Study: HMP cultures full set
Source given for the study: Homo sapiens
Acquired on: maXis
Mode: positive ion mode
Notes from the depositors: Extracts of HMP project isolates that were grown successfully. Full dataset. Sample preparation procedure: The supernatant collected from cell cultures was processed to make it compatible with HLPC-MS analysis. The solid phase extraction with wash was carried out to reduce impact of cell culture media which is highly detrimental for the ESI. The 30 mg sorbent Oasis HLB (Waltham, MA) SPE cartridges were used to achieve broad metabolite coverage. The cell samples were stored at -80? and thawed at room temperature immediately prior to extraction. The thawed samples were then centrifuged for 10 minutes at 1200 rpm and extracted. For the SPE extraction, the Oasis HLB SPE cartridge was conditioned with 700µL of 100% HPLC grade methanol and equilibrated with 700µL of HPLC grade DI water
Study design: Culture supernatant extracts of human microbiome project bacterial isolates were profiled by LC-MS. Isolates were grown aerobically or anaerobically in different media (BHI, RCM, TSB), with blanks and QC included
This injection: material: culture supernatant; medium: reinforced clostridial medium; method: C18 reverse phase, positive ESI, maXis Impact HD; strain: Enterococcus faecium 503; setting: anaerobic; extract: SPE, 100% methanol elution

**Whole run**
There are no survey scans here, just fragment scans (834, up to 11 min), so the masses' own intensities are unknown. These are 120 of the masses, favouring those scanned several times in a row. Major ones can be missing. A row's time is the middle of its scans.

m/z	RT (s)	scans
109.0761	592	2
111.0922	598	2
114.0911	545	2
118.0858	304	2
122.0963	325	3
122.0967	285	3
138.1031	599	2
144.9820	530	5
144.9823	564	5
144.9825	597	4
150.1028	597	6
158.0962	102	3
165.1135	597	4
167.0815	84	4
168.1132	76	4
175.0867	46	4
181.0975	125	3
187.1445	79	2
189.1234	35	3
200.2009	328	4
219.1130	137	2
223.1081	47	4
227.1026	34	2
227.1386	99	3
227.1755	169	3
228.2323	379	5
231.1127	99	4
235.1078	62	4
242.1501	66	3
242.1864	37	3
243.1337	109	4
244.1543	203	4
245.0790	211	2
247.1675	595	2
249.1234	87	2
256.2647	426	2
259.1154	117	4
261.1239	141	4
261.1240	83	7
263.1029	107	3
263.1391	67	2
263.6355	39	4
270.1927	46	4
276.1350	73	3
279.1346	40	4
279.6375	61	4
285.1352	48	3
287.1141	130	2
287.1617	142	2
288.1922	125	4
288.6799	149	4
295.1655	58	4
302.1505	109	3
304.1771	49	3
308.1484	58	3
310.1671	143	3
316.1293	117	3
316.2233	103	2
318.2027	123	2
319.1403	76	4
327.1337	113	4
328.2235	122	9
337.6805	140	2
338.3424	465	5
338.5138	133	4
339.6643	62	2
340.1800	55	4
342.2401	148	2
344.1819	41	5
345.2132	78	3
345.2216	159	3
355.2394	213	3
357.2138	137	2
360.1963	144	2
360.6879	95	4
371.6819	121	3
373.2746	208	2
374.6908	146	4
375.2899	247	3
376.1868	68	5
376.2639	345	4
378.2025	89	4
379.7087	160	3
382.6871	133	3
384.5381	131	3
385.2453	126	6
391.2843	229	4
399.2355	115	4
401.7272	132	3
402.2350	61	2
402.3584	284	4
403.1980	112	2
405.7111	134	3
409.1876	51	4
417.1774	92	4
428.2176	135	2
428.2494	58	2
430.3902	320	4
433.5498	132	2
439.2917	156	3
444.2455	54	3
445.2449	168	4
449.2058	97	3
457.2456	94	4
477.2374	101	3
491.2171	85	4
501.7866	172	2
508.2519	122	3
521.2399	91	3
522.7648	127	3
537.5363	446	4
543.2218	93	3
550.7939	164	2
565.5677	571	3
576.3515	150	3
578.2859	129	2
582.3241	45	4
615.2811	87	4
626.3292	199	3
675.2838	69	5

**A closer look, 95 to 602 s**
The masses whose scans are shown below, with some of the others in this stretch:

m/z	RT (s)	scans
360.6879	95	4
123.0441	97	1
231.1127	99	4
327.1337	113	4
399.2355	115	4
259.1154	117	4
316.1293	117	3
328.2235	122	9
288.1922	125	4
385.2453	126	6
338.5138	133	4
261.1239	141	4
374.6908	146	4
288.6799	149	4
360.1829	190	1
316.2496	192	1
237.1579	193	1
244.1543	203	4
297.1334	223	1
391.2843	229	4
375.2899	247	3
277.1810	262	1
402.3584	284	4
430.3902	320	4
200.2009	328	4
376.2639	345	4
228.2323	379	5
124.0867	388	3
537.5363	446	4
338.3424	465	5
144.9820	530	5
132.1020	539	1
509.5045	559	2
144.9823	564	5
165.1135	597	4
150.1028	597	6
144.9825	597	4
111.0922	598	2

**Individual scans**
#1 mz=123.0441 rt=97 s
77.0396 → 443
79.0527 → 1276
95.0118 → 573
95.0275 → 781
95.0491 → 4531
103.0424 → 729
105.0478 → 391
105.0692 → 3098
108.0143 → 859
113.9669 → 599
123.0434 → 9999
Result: The ion is C7H7O2+. This scan alone may not settle the call.

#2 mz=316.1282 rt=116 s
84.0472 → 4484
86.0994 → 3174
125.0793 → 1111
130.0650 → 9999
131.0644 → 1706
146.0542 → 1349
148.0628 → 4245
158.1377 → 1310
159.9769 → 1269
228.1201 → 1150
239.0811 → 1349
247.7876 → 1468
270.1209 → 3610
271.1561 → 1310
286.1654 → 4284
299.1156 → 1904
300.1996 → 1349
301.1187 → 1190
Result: Tentative composition C16H18N3O4+. Much of the strong signal is not assigned to this ion.

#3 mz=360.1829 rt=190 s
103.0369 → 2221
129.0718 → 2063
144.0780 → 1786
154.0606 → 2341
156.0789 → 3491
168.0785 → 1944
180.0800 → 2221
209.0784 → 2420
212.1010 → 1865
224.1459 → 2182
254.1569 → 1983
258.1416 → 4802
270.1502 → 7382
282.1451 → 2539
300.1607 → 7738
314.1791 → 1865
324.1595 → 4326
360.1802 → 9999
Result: Tentative composition C20H26NO5+. This scan alone may not settle the call.

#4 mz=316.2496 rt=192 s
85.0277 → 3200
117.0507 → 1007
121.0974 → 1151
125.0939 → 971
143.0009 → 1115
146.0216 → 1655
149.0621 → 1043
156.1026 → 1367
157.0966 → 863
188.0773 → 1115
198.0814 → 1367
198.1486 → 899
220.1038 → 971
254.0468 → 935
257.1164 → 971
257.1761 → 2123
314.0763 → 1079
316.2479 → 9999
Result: Tentative composition C17H34NO4+.

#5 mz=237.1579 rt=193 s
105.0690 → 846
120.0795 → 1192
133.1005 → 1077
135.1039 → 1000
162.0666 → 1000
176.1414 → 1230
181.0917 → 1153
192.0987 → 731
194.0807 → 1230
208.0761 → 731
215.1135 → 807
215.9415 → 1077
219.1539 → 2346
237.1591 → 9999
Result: Tentative composition C13H21N2O2+. This scan alone may not settle the call.

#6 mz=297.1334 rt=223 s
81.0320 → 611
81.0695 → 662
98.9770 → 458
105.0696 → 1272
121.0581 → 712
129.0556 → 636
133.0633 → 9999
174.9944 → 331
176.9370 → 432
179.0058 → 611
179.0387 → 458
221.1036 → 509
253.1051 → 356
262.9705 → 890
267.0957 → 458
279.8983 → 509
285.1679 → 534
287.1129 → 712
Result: C15H21O6+; most likely C15H20O6 as [M+H]+. No structure assigned. This scan alone may not settle the call.
Peak assignments:
133.0633 C9H9O+
105.0696 C8H9+
81.0695 C6H9+
81.0320 C5H5O+

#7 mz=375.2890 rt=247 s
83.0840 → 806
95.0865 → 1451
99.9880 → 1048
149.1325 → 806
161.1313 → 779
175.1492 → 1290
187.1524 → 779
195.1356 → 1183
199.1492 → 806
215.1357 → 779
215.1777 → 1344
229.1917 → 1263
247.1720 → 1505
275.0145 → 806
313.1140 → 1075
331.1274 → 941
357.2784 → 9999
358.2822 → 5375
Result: The ion is C24H39O3+. This scan alone may not settle the call.
Peak assignments:
357.2784 C24H37O2+ (loss of H2O)
215.1777 C16H23+
161.1313 C12H17+
149.1325 C11H17+
95.0865 C7H11+

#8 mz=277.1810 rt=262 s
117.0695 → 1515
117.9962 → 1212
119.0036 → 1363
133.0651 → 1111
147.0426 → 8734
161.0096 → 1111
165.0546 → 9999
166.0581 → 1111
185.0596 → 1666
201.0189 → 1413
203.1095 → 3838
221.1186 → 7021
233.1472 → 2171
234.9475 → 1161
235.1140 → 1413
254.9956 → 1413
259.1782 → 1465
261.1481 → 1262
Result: The ion is C17H25O3+. This scan alone may not settle the call.

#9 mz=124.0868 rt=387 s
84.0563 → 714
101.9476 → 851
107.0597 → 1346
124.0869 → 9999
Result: C6H10N3+; most likely C6H9N3 as [M+H]+. No structure assigned.
Chance of each structure for C6H9N3 [M+H]+:
benzene-1,3,5-triamine, Nc1cc(N)cc(N)c1, p=0.35
benzene-1,2,4-triamine, Nc1ccc(N)c(N)c1, p=0.14
none of these, p=0.51
Peak assignments:
124.0869 C6H10N3+ precursor
107.0597 C6H7N2+ (loss of NH3)
84.0563 C3H6N3+ (loss of C3H4)

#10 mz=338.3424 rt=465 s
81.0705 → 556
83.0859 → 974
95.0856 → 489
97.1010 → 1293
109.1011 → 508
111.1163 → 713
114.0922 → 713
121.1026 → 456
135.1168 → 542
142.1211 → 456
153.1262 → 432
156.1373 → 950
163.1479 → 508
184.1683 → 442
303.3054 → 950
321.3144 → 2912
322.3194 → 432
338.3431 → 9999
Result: C22H44NO+; most likely C22H43NO as [M+H]+. No structure assigned. Class: Fatty Acyls.
Peak assignments:
338.3431 C22H44NO+ precursor
321.3144 C22H41O+ (loss of NH3)
303.3054 C22H39+ (loss of H2O + NH3)
184.1683 C11H22NO+
163.1479 C12H19+
156.1373 C9H18NO+
153.1262 C10H17O+
142.1211 C8H16NO+
135.1168 C10H15+
114.0922 C6H12NO+
111.1163 C8H15+
109.1011 C8H13+
97.1010 C7H13+
95.0856 C7H11+
83.0859 C6H11+
81.0705 C6H9+

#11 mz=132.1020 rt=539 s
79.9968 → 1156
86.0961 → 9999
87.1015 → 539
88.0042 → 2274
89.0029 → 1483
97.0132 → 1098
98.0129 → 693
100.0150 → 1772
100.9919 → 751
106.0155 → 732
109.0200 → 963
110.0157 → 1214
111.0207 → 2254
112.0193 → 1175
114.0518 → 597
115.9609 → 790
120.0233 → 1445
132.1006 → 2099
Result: Tentatively Leucine, CC(C)CC(N)C(=O)O or a related isomer (C6H13NO2, [M+H]+). Much of the strong signal is not assigned to this ion.

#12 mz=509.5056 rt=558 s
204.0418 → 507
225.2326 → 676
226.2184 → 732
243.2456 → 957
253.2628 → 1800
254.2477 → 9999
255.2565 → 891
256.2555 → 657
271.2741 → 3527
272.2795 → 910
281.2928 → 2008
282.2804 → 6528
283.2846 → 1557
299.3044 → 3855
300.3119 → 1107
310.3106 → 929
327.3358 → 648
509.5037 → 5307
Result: C32H65N2O2+; most likely C32H64N2O2 as [M+H]+. No structure assigned. Class: Fatty Acyls.
Chance of each structure for C32H64N2O2 [M+H]+:
N-[2-(tetradecanoylamino)ethyl]hexadecanamide, CCCCCCCCCCCCCCCC(=O)NCCNC(=O)CCCCCCCCCCCCC, p=0.50
none of these, p=0.50
Peak assignments:
509.5037 C32H65N2O2+ precursor
327.3358 C20H43N2O+
310.3106 C20H40NO+
299.3044 C18H39N2O+
282.2804 C18H36NO+
281.2928 C18H37N2+
271.2741 C16H35N2O+
254.2477 C16H32NO+
253.2628 C16H33N2+
225.2326 C14H29N2+

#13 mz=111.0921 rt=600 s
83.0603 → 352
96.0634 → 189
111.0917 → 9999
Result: The ion is C6H11N2+.
Peak assignments:
111.0917 C6H11N2+ precursor
83.0603 C4H7N2+ (loss of C2H4)

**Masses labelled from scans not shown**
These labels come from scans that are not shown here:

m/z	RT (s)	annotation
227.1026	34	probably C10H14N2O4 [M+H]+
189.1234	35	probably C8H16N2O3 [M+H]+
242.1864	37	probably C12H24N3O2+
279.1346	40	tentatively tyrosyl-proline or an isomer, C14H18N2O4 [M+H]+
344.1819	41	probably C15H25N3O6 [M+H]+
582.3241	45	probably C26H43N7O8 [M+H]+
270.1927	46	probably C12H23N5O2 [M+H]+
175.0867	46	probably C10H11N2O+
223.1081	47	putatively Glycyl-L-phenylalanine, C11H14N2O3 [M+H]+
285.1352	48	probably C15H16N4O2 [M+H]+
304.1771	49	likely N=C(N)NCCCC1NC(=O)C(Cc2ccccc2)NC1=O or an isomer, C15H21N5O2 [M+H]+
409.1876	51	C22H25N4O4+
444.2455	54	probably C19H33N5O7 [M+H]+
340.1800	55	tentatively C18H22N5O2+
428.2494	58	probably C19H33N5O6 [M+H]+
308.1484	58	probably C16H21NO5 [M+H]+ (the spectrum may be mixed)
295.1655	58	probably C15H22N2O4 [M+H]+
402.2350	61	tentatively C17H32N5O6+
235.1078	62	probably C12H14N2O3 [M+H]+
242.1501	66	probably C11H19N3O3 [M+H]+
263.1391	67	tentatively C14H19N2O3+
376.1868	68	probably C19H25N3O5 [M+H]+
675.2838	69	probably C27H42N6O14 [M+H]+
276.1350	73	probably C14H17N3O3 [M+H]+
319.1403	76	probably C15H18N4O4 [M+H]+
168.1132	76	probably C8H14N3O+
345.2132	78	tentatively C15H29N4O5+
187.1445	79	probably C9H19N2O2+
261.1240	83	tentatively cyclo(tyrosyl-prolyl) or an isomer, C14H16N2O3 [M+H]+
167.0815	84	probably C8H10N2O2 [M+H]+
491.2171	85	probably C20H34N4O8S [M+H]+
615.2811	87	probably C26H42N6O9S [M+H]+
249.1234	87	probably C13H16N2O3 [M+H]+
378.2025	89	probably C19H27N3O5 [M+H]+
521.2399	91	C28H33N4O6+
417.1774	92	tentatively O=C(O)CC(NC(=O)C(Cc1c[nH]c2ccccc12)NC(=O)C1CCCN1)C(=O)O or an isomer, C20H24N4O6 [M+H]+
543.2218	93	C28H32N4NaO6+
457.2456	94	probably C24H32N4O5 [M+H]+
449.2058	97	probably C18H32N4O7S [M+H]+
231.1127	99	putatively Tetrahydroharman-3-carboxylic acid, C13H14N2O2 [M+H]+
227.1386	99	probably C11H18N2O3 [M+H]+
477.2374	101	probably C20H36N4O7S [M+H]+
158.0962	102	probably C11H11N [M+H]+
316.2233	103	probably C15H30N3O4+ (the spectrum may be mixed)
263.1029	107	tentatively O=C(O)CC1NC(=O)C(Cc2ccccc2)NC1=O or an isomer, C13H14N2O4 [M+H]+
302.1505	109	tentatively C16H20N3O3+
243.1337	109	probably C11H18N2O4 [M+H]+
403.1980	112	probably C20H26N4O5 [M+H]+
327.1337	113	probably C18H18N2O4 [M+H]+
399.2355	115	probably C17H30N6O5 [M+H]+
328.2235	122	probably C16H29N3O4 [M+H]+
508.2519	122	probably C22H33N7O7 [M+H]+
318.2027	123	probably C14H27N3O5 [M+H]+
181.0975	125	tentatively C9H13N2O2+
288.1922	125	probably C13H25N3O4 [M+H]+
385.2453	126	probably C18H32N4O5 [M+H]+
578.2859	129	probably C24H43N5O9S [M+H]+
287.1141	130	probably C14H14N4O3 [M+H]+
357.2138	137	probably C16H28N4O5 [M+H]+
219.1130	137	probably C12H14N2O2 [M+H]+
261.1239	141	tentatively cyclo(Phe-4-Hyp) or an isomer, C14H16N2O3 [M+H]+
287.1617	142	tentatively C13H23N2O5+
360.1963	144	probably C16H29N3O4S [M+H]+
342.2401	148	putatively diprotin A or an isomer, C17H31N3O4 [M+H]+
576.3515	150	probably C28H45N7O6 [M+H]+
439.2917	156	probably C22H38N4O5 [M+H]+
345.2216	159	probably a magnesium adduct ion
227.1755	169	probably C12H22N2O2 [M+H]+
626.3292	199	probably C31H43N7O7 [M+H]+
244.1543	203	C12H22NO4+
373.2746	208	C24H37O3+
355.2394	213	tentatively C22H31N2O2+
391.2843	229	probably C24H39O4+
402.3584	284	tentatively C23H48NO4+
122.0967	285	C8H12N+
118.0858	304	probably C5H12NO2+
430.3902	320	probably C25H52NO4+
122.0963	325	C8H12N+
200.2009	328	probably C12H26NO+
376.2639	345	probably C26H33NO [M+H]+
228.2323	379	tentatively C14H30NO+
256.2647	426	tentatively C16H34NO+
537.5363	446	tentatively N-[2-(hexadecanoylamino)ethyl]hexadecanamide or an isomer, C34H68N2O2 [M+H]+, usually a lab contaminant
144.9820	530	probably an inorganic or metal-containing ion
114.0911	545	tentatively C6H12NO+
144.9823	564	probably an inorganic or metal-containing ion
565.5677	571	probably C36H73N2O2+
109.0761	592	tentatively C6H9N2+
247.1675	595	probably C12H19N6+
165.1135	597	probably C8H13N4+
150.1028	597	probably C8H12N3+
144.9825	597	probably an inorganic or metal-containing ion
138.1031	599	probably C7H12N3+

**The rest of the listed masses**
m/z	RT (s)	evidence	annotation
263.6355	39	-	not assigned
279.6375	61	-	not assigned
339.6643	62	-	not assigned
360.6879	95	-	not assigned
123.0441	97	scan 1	probably C7H7O2+
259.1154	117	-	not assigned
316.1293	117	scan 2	tentatively C16H18N3O4+ (the spectrum may be mixed)
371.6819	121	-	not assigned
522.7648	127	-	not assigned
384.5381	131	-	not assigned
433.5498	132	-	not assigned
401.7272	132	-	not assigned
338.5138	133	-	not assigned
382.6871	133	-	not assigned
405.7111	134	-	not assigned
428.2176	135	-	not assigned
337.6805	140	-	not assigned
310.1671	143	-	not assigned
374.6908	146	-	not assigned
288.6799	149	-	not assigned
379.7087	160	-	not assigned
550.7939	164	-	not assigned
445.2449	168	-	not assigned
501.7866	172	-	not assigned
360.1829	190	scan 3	tentatively C20H26NO5+
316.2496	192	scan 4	tentatively C17H34NO4+
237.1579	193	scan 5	tentatively C13H21N2O2+
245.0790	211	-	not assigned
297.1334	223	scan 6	probably C15H20O6 [M+H]+
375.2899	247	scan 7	probably C24H39O3+
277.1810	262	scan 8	probably C17H25O3+
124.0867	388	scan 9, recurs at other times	probably C6H9N3 [M+H]+ (perhaps background, or a peak's tail)
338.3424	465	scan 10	probably C22H43NO [M+H]+
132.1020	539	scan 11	tentatively Leucine or an isomer, C6H13NO2 [M+H]+ (the spectrum may be mixed)
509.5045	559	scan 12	probably C32H64N2O2 [M+H]+
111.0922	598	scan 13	C6H11N2+